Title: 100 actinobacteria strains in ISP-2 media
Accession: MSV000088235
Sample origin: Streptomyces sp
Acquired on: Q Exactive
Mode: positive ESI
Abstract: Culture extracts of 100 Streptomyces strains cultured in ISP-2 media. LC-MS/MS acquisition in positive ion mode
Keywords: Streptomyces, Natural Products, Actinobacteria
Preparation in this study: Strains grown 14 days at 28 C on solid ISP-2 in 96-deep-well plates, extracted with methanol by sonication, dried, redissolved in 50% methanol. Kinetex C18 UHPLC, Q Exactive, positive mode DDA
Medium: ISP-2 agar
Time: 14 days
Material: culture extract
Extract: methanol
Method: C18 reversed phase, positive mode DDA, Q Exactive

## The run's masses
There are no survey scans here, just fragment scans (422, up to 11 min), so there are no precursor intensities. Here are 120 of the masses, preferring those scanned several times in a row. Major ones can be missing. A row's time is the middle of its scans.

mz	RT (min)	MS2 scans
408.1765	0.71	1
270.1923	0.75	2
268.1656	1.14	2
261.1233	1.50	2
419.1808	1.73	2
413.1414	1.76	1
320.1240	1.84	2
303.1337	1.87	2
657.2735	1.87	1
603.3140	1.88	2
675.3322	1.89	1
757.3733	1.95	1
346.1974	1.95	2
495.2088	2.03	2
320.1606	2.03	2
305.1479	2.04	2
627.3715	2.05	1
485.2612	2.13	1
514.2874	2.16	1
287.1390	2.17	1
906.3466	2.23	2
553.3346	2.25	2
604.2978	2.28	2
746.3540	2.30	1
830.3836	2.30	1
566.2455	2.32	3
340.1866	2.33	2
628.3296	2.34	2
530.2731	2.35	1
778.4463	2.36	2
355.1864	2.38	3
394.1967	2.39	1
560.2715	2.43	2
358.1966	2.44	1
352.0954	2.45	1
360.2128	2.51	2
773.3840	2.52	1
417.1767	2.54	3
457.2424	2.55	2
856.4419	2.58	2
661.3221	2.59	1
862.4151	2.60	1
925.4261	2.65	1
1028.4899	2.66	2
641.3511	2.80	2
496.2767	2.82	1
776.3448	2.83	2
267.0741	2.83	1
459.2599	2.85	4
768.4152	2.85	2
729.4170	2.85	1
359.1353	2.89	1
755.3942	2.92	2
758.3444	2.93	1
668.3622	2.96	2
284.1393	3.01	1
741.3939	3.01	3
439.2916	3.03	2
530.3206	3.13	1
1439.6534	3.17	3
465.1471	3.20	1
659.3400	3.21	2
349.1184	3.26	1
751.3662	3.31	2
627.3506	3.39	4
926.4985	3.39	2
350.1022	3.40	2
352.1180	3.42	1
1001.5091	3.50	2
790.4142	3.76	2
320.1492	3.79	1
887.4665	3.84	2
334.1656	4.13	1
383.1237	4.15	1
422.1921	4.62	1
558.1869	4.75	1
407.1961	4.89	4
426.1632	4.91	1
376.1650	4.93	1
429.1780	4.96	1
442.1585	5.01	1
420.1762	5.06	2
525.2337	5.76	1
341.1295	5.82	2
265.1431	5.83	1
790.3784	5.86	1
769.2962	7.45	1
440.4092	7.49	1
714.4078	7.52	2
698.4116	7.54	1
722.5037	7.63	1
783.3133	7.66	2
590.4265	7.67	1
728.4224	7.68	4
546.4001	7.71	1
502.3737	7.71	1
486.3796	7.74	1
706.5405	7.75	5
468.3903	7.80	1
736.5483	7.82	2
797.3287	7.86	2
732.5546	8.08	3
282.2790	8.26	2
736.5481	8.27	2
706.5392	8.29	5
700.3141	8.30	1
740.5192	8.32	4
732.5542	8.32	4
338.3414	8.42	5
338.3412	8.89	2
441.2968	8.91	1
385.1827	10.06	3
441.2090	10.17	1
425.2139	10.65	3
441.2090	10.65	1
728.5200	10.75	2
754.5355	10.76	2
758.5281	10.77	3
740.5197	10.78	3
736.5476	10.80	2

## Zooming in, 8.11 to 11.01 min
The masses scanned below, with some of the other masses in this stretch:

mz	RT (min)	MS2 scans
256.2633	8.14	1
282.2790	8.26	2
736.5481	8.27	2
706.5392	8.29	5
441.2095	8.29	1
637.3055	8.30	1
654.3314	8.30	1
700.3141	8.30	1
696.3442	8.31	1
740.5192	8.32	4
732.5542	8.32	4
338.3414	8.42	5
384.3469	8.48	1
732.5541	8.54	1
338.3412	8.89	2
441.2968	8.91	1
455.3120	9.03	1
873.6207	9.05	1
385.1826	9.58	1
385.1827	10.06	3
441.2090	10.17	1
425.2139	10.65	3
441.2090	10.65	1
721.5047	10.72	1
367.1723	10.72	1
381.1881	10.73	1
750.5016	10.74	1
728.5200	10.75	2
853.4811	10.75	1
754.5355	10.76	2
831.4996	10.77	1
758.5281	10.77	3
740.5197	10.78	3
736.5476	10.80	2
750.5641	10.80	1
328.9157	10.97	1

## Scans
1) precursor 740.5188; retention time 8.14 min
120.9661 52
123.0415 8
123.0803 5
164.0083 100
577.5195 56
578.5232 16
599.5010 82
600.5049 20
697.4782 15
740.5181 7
C39H76NNaO8P+; most likely C39H76NO8P as [M+Na]+. No structure assigned.
Fragment ions: 740.5181 = C39H76NNaO8P+ (precursor); 697.4782 = C37H71NaO8P+; 599.5010 = C37H68NaO4+; 164.0083 = C2H8NNaO4P+; 123.0803 = C8H11O+; 123.0415 = C5H8NaO2+

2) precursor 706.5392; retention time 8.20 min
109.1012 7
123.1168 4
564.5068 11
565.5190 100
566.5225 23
[M+H]+ of PE 33:0, C38H76NO8P (rule-based lipid annotation).
Fragment ions: 565.5190 = C36H69O4+; 123.1168 = C9H15+; 109.1012 = C8H13+

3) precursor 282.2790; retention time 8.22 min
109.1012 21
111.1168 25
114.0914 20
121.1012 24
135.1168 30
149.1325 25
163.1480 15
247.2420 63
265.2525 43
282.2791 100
Tentatively the lipid FA 18:1 amide (C18H35NO, [M+H]+).
Fragment ions: 282.2791 = C18H36NO+ (precursor); 265.2525 = C18H33O+; 247.2420 = C18H31+; 149.1325 = C11H17+; 135.1168 = C10H15+; 121.1012 = C9H13+; 114.0914 = C6H12NO+; 111.1168 = C8H15+; 109.1012 = C8H13+

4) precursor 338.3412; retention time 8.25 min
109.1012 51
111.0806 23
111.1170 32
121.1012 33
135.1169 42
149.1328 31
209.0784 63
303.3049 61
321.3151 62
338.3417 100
Tentatively the lipid FA 22:1 amide (C22H43NO, [M+H]+).
Fragment ions: 338.3417 = C22H44NO+ (precursor); 321.3151 = C22H41O+; 303.3049 = C22H39+; 149.1328 = C11H17+; 135.1169 = C10H15+; 121.1012 = C9H13+; 111.1170 = C8H15+; 111.0806 = C7H11O+; 109.1012 = C8H13+

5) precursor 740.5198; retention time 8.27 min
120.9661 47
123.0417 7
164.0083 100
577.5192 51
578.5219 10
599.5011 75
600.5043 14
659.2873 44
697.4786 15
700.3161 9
C39H76NNaO8P+; most likely C39H76NO8P as [M+Na]+. No structure assigned.
Fragment ions: 697.4786 = C37H71NaO8P+; 599.5011 = C37H68NaO4+; 164.0083 = C2H8NNaO4P+; 123.0417 = C5H8NaO2+

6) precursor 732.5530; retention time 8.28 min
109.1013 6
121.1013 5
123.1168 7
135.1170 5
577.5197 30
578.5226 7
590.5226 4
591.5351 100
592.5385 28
Lipid: PE 35:1 (C40H78NO8P, [M+H]+). Sum composition; the individual chains are not resolved.
Fragment ions: 591.5351 = C38H71O4+; 577.5197 = C37H69O4+; 135.1170 = C10H15+; 123.1168 = C9H15+; 121.1013 = C9H13+; 109.1013 = C8H13+

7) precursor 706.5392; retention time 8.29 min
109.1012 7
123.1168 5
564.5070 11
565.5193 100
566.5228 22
Fragments are those of a phosphatidylethanolamine. Mass fits PE 33:0, C38H76NO8P, as [M+H]+.
Fragment ions: 565.5193 = C36H69O4+; 123.1168 = C9H15+; 109.1012 = C8H13+

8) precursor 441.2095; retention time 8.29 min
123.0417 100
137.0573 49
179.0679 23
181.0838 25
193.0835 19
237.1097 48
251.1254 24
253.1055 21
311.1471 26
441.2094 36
C20H34NaO9+; most likely C20H34O9 as [M+Na]+. No structure assigned.
Fragment ions: 441.2094 = C20H34NaO9+ (precursor); 311.1471 = C14H24NaO6+; 253.1055 = C11H18NaO5+; 251.1254 = C12H20NaO4+; 237.1097 = C11H18NaO4+; 193.0835 = C9H14NaO3+; 181.0838 = C8H14NaO3+; 179.0679 = C8H12NaO3+; 137.0573 = C6H10NaO2+; 123.0417 = C5H8NaO2+

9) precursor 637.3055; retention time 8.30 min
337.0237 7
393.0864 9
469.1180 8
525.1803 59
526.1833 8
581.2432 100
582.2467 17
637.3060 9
Best ion formula, uncertain: C33H51O8P2+.
Fragment ions: 637.3060 = C33H51O8P2+ (precursor); 581.2432 = C29H43O8P2+; 525.1803 = C25H35O8P2+; 469.1180 = C21H27O8P2+; 393.0864 = C15H23O8P2+; 337.0237 = C11H15O8P2+
Chance of each structure for C33H50O8P2 [M+H]+: CC(C)(C)c1ccc(OP2(=O)OCC3(CO2)COP(=O)(Oc2ccc(C(C)(C)C)cc2C(C)(C)C)OC3)c(C(C)(C)C)c1: 0.47; other: 0.53

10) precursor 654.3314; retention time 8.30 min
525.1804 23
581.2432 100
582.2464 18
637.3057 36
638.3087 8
Best ion formula, uncertain: C33H54NO8P2+. This spectrum alone may not be enough to confirm it.
Fragment ions: 637.3057 = C33H51O8P2+; 581.2432 = C29H43O8P2+; 525.1804 = C25H35O8P2+
Chance of each structure for C33H50O8P2 [M+NH4]+: CC(C)(C)c1ccc(OP2(=O)OCC3(CO2)COP(=O)(Oc2ccc(C(C)(C)C)cc2C(C)(C)C)OC3)c(C(C)(C)C)c1: 0.34; other: 0.66

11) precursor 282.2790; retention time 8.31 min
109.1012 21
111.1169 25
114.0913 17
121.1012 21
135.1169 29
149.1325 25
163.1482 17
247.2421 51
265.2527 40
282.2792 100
Tentatively the lipid FA 18:1 amide (C18H35NO, [M+H]+).
Fragment ions: 282.2792 = C18H36NO+ (precursor); 265.2527 = C18H33O+; 247.2421 = C18H31+; 149.1325 = C11H17+; 135.1169 = C10H15+; 121.1012 = C9H13+; 114.0913 = C6H12NO+; 111.1169 = C8H15+; 109.1012 = C8H13+

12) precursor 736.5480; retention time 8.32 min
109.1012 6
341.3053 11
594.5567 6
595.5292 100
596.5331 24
The ion is C39H79NO9P+.
Fragment ions: 595.5292 = C37H71O5+; 341.3053 = C21H41O3+; 109.1012 = C8H13+

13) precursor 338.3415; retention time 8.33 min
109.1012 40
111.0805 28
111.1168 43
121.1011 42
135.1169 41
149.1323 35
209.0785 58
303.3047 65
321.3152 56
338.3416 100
Tentatively the lipid FA 22:1 amide (C22H43NO, [M+H]+).
Fragment ions: 338.3416 = C22H44NO+ (precursor); 321.3152 = C22H41O+; 303.3047 = C22H39+; 149.1323 = C11H17+; 135.1169 = C10H15+; 121.1011 = C9H13+; 111.1168 = C8H15+; 111.0805 = C7H11O+; 109.1012 = C8H13+

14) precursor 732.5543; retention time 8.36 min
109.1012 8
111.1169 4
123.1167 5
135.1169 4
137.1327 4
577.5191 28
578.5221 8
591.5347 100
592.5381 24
Lipid: PE 35:1 (C40H78NO8P, [M+H]+). Sum composition; the individual chains are not resolved.
Fragment ions: 591.5347 = C38H71O4+; 577.5191 = C37H69O4+; 137.1327 = C10H17+; 135.1169 = C10H15+; 123.1167 = C9H15+; 111.1169 = C8H15+; 109.1012 = C8H13+

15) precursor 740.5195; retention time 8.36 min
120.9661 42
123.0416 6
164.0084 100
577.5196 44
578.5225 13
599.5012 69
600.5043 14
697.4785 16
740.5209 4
C39H76NNaO8P+; most likely C39H76NO8P as [M+Na]+. No structure assigned. Class: Glycerophospholipids.
Fragment ions: 740.5209 = C39H76NNaO8P+ (precursor); 697.4785 = C37H71NaO8P+; 599.5012 = C37H68NaO4+; 164.0084 = C2H8NNaO4P+; 123.0416 = C5H8NaO2+

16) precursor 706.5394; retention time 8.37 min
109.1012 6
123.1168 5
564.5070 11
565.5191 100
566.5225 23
Fragments are those of a phosphatidylethanolamine. Mass fits PE 33:0, C38H76NO8P, as [M+H]+.
Fragment ions: 565.5191 = C36H69O4+; 123.1168 = C9H15+; 109.1012 = C8H13+

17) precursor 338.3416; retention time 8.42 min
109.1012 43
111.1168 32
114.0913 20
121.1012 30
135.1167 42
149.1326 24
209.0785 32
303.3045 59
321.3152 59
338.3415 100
Level 3: C22H43NO | [M+H]+ | FA 22:1 amide or isomer. Double-bond position and branching are not determined.
Fragment ions: 338.3415 = C22H44NO+ (precursor); 321.3152 = C22H41O+; 303.3045 = C22H39+; 149.1326 = C11H17+; 135.1167 = C10H15+; 121.1012 = C9H13+; 114.0913 = C6H12NO+; 111.1168 = C8H15+; 109.1012 = C8H13+

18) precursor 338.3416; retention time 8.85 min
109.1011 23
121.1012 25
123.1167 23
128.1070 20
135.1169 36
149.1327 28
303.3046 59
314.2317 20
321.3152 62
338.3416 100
Tentatively the lipid FA 22:1 amide (C22H43NO, [M+H]+).
Fragment ions: 338.3416 = C22H44NO+ (precursor); 321.3152 = C22H41O+; 303.3046 = C22H39+; 149.1327 = C11H17+; 135.1169 = C10H15+; 128.1070 = C7H14NO+; 123.1167 = C9H15+; 121.1012 = C9H13+; 109.1011 = C8H13+

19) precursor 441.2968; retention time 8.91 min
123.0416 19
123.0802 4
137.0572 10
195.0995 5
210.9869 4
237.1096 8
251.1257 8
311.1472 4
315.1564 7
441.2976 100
Best ion formula, uncertain: C26H42NaO4+.
Fragment ions: 441.2976 = C26H42NaO4+ (precursor); 315.1564 = C17H24NaO4+; 251.1257 = C12H20NaO4+; 237.1096 = C11H18NaO4+; 195.0995 = C9H16NaO3+; 137.0572 = C6H10NaO2+; 123.0802 = C8H11O+; 123.0416 = C5H8NaO2+
Chance of each structure for C26H42O4 [M+Na]+: Diisononyl phthalate, CC(C)CCCCCCOC(=O)c1ccccc1C(=O)OCCCCCCC(C)C: 0.30; other: 0.70

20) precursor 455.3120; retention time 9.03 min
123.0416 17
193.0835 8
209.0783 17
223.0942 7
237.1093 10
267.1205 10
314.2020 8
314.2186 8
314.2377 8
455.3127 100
Best ion formula, uncertain: C27H44NaO4+. This scan alone may not settle the call.
Fragment ions: 455.3127 = C27H44NaO4+ (precursor); 237.1093 = C11H18NaO4+; 223.0942 = C10H16NaO4+; 209.0783 = C9H14NaO4+; 193.0835 = C9H14NaO3+; 123.0416 = C5H8NaO2+

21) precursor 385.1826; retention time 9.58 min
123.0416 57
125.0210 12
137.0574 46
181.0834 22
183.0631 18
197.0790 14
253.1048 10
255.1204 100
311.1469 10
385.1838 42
Best ion formula, uncertain: C17H30NaO8+.
Fragment ions: 385.1838 = C17H30NaO8+ (precursor); 311.1469 = C14H24NaO6+; 255.1204 = C11H20NaO5+; 253.1048 = C11H18NaO5+; 197.0790 = C8H14NaO4+; 183.0631 = C7H12NaO4+; 181.0834 = C8H14NaO3+; 137.0574 = C6H10NaO2+; 125.0210 = C4H6NaO3+; 123.0416 = C5H8NaO2+

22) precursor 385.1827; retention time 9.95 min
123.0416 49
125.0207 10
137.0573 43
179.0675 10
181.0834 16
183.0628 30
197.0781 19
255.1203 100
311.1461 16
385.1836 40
Best ion formula, uncertain: C17H30NaO8+.
Fragment ions: 385.1836 = C17H30NaO8+ (precursor); 311.1461 = C14H24NaO6+; 255.1203 = C11H20NaO5+; 197.0781 = C8H14NaO4+; 183.0628 = C7H12NaO4+; 181.0834 = C8H14NaO3+; 179.0675 = C8H12NaO3+; 137.0573 = C6H10NaO2+; 125.0207 = C4H6NaO3+; 123.0416 = C5H8NaO2+

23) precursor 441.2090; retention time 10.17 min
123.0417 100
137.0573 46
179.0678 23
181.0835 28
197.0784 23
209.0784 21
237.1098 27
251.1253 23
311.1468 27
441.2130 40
C20H34NaO9+; most likely C20H34O9 as [M+Na]+. No structure assigned.
Fragment ions: 441.2130 = C20H34NaO9+ (precursor); 311.1468 = C14H24NaO6+; 251.1253 = C12H20NaO4+; 237.1098 = C11H18NaO4+; 209.0784 = C9H14NaO4+; 197.0784 = C8H14NaO4+; 181.0835 = C8H14NaO3+; 179.0678 = C8H12NaO3+; 137.0573 = C6H10NaO2+; 123.0417 = C5H8NaO2+

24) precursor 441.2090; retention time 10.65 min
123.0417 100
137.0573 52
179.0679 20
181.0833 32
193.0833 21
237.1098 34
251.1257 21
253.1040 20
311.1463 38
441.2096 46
C20H34NaO9+; most likely C20H34O9 as [M+Na]+. No structure assigned.
Fragment ions: 441.2096 = C20H34NaO9+ (precursor); 311.1463 = C14H24NaO6+; 253.1040 = C11H18NaO5+; 251.1257 = C12H20NaO4+; 237.1098 = C11H18NaO4+; 193.0833 = C9H14NaO3+; 181.0833 = C8H14NaO3+; 179.0679 = C8H12NaO3+; 137.0573 = C6H10NaO2+; 123.0417 = C5H8NaO2+

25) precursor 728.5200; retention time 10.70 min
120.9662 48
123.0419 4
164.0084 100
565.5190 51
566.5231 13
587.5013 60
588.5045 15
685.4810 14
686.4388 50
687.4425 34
Tentatively the lipid PE 33:0 (C38H76NO8P, [M+Na]+).
Fragment ions: 685.4810 = C36H71NaO8P+; 587.5013 = C36H68NaO4+; 164.0084 = C2H8NNaO4P+; 123.0419 = C5H8NaO2+

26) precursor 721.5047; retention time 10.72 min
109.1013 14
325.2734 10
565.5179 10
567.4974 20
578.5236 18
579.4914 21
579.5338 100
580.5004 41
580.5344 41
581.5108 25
Fragments with one fitting formula: 109.1013 C8H13+. No confident formula. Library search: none.

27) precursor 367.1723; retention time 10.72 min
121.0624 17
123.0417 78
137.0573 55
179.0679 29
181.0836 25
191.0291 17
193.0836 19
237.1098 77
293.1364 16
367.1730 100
C17H28NaO7+; most likely C17H28O7 as [M+Na]+. No structure assigned.
Fragment ions: 367.1730 = C17H28NaO7+ (precursor); 293.1364 = C14H22NaO5+; 237.1098 = C11H18NaO4+; 193.0836 = C9H14NaO3+; 181.0836 = C8H14NaO3+; 179.0679 = C8H12NaO3+; 137.0573 = C6H10NaO2+; 123.0417 = C5H8NaO2+; 121.0624 = C6H10NaO+

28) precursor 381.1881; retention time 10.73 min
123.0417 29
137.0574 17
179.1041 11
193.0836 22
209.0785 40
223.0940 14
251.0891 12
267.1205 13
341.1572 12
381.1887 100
C18H30NaO7+; most likely C18H30O7 as [M+Na]+. No structure assigned.
Fragment ions: 381.1887 = C18H30NaO7+ (precursor); 341.1572 = C15H26NaO7+; 267.1205 = C12H20NaO5+; 251.0891 = C11H16NaO5+; 223.0940 = C10H16NaO4+; 209.0785 = C9H14NaO4+; 193.0836 = C9H14NaO3+; 179.1041 = C9H16NaO2+; 137.0574 = C6H10NaO2+; 123.0417 = C5H8NaO2+

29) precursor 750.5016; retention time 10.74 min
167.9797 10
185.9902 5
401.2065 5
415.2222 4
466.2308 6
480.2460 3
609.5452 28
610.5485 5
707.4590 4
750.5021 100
Appears at about the same time as scan 25, and the two masses fit one molecule, C38H76NO8P, as [M+Na]+ there and [M+2Na-H]+ here. Without that clue: Best ion formula, uncertain: C40H74NNaO8P+.
Fragment ions: 750.5021 = C40H74NNaO8P+ (precursor); 707.4590 = C38H69NaO8P+; 480.2460 = C23H40NNaO6P+; 466.2308 = C22H38NNaO6P+; 401.2065 = C18H35NaO6P+

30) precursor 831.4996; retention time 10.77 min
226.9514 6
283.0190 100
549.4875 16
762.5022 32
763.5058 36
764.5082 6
C41H77NaO13P+; most likely C41H77O13P as [M+Na]+. No structure assigned. Class: Glycerophospholipids.
Fragment ions: 283.0190 = C6H13NaO9P+

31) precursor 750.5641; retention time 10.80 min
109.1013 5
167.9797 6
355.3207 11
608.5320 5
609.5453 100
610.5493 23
Best ion formula, uncertain: C40H81NO9P+.
Fragment ions: 609.5453 = C38H73O5+; 355.3207 = C22H43O3+; 109.1013 = C8H13+

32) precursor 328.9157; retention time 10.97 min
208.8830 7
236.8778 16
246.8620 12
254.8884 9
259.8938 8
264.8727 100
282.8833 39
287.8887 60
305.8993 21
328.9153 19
Likely inorganic or metal-containing ion.

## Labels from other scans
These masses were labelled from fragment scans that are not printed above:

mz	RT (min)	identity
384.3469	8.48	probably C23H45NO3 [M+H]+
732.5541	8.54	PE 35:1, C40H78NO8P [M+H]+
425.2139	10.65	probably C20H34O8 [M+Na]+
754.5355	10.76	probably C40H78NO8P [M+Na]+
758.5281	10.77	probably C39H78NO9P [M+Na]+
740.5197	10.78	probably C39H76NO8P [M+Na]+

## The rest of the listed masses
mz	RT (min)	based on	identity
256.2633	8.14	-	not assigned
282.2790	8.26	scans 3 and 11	tentatively FA 18:1 amide, C18H35NO [M+H]+, usually a lab contaminant
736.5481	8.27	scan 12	C39H79NO9P+
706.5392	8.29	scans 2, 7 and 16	PE 33:0, C38H76NO8P [M+H]+
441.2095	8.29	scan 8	probably C20H34O9 [M+Na]+
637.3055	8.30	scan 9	tentatively C33H51O8P2+
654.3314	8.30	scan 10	tentatively C33H54NO8P2+
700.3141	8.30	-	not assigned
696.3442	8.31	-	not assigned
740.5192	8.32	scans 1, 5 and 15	probably C39H76NO8P [M+Na]+
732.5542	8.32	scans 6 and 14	PE 35:1, C40H78NO8P [M+H]+
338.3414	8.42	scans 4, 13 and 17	tentatively FA 22:1 amide, C22H43NO [M+H]+, usually a lab contaminant
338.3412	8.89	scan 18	tentatively FA 22:1 amide, C22H43NO [M+H]+, usually a lab contaminant
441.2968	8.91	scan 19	tentatively C26H42NaO4+
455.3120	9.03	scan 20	tentatively C27H44NaO4+
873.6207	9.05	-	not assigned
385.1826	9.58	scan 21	tentatively C17H30NaO8+
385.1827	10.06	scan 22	tentatively C17H30NaO8+
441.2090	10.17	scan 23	probably C20H34O9 [M+Na]+
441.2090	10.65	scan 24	probably C20H34O9 [M+Na]+
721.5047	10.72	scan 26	not assigned
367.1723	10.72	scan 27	probably C17H28O7 [M+Na]+
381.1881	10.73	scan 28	probably C18H30O7 [M+Na]+
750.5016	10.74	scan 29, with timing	tentatively C40H74NNaO8P+, though it may just be [M+2Na-H]+ of the molecule that gives 728.5200 (tentatively PE 33:0)
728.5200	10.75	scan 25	tentatively PE 33:0, C38H76NO8P [M+Na]+
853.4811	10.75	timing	probably [M+2Na-H]+ of the molecule that gives 831.4996 (C41H77O13P)
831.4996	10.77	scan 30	probably C41H77O13P [M+Na]+
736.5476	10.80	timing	probably [M+H]+ of the molecule that gives 758.5281 (C39H78NO9P)
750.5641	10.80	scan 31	tentatively C40H81NO9P+
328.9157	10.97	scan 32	probably an inorganic or metal-containing ion

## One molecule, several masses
- At 10.77 min, 2 masses probably come from one molecule, C41H77O13P: 831.4996 [M+Na]+ and 853.4811 [M+2Na-H]+.
- At 10.77 min, 2 masses probably come from one molecule, C39H78NO9P: 758.5281 [M+Na]+ and 736.5476 [M+H]+.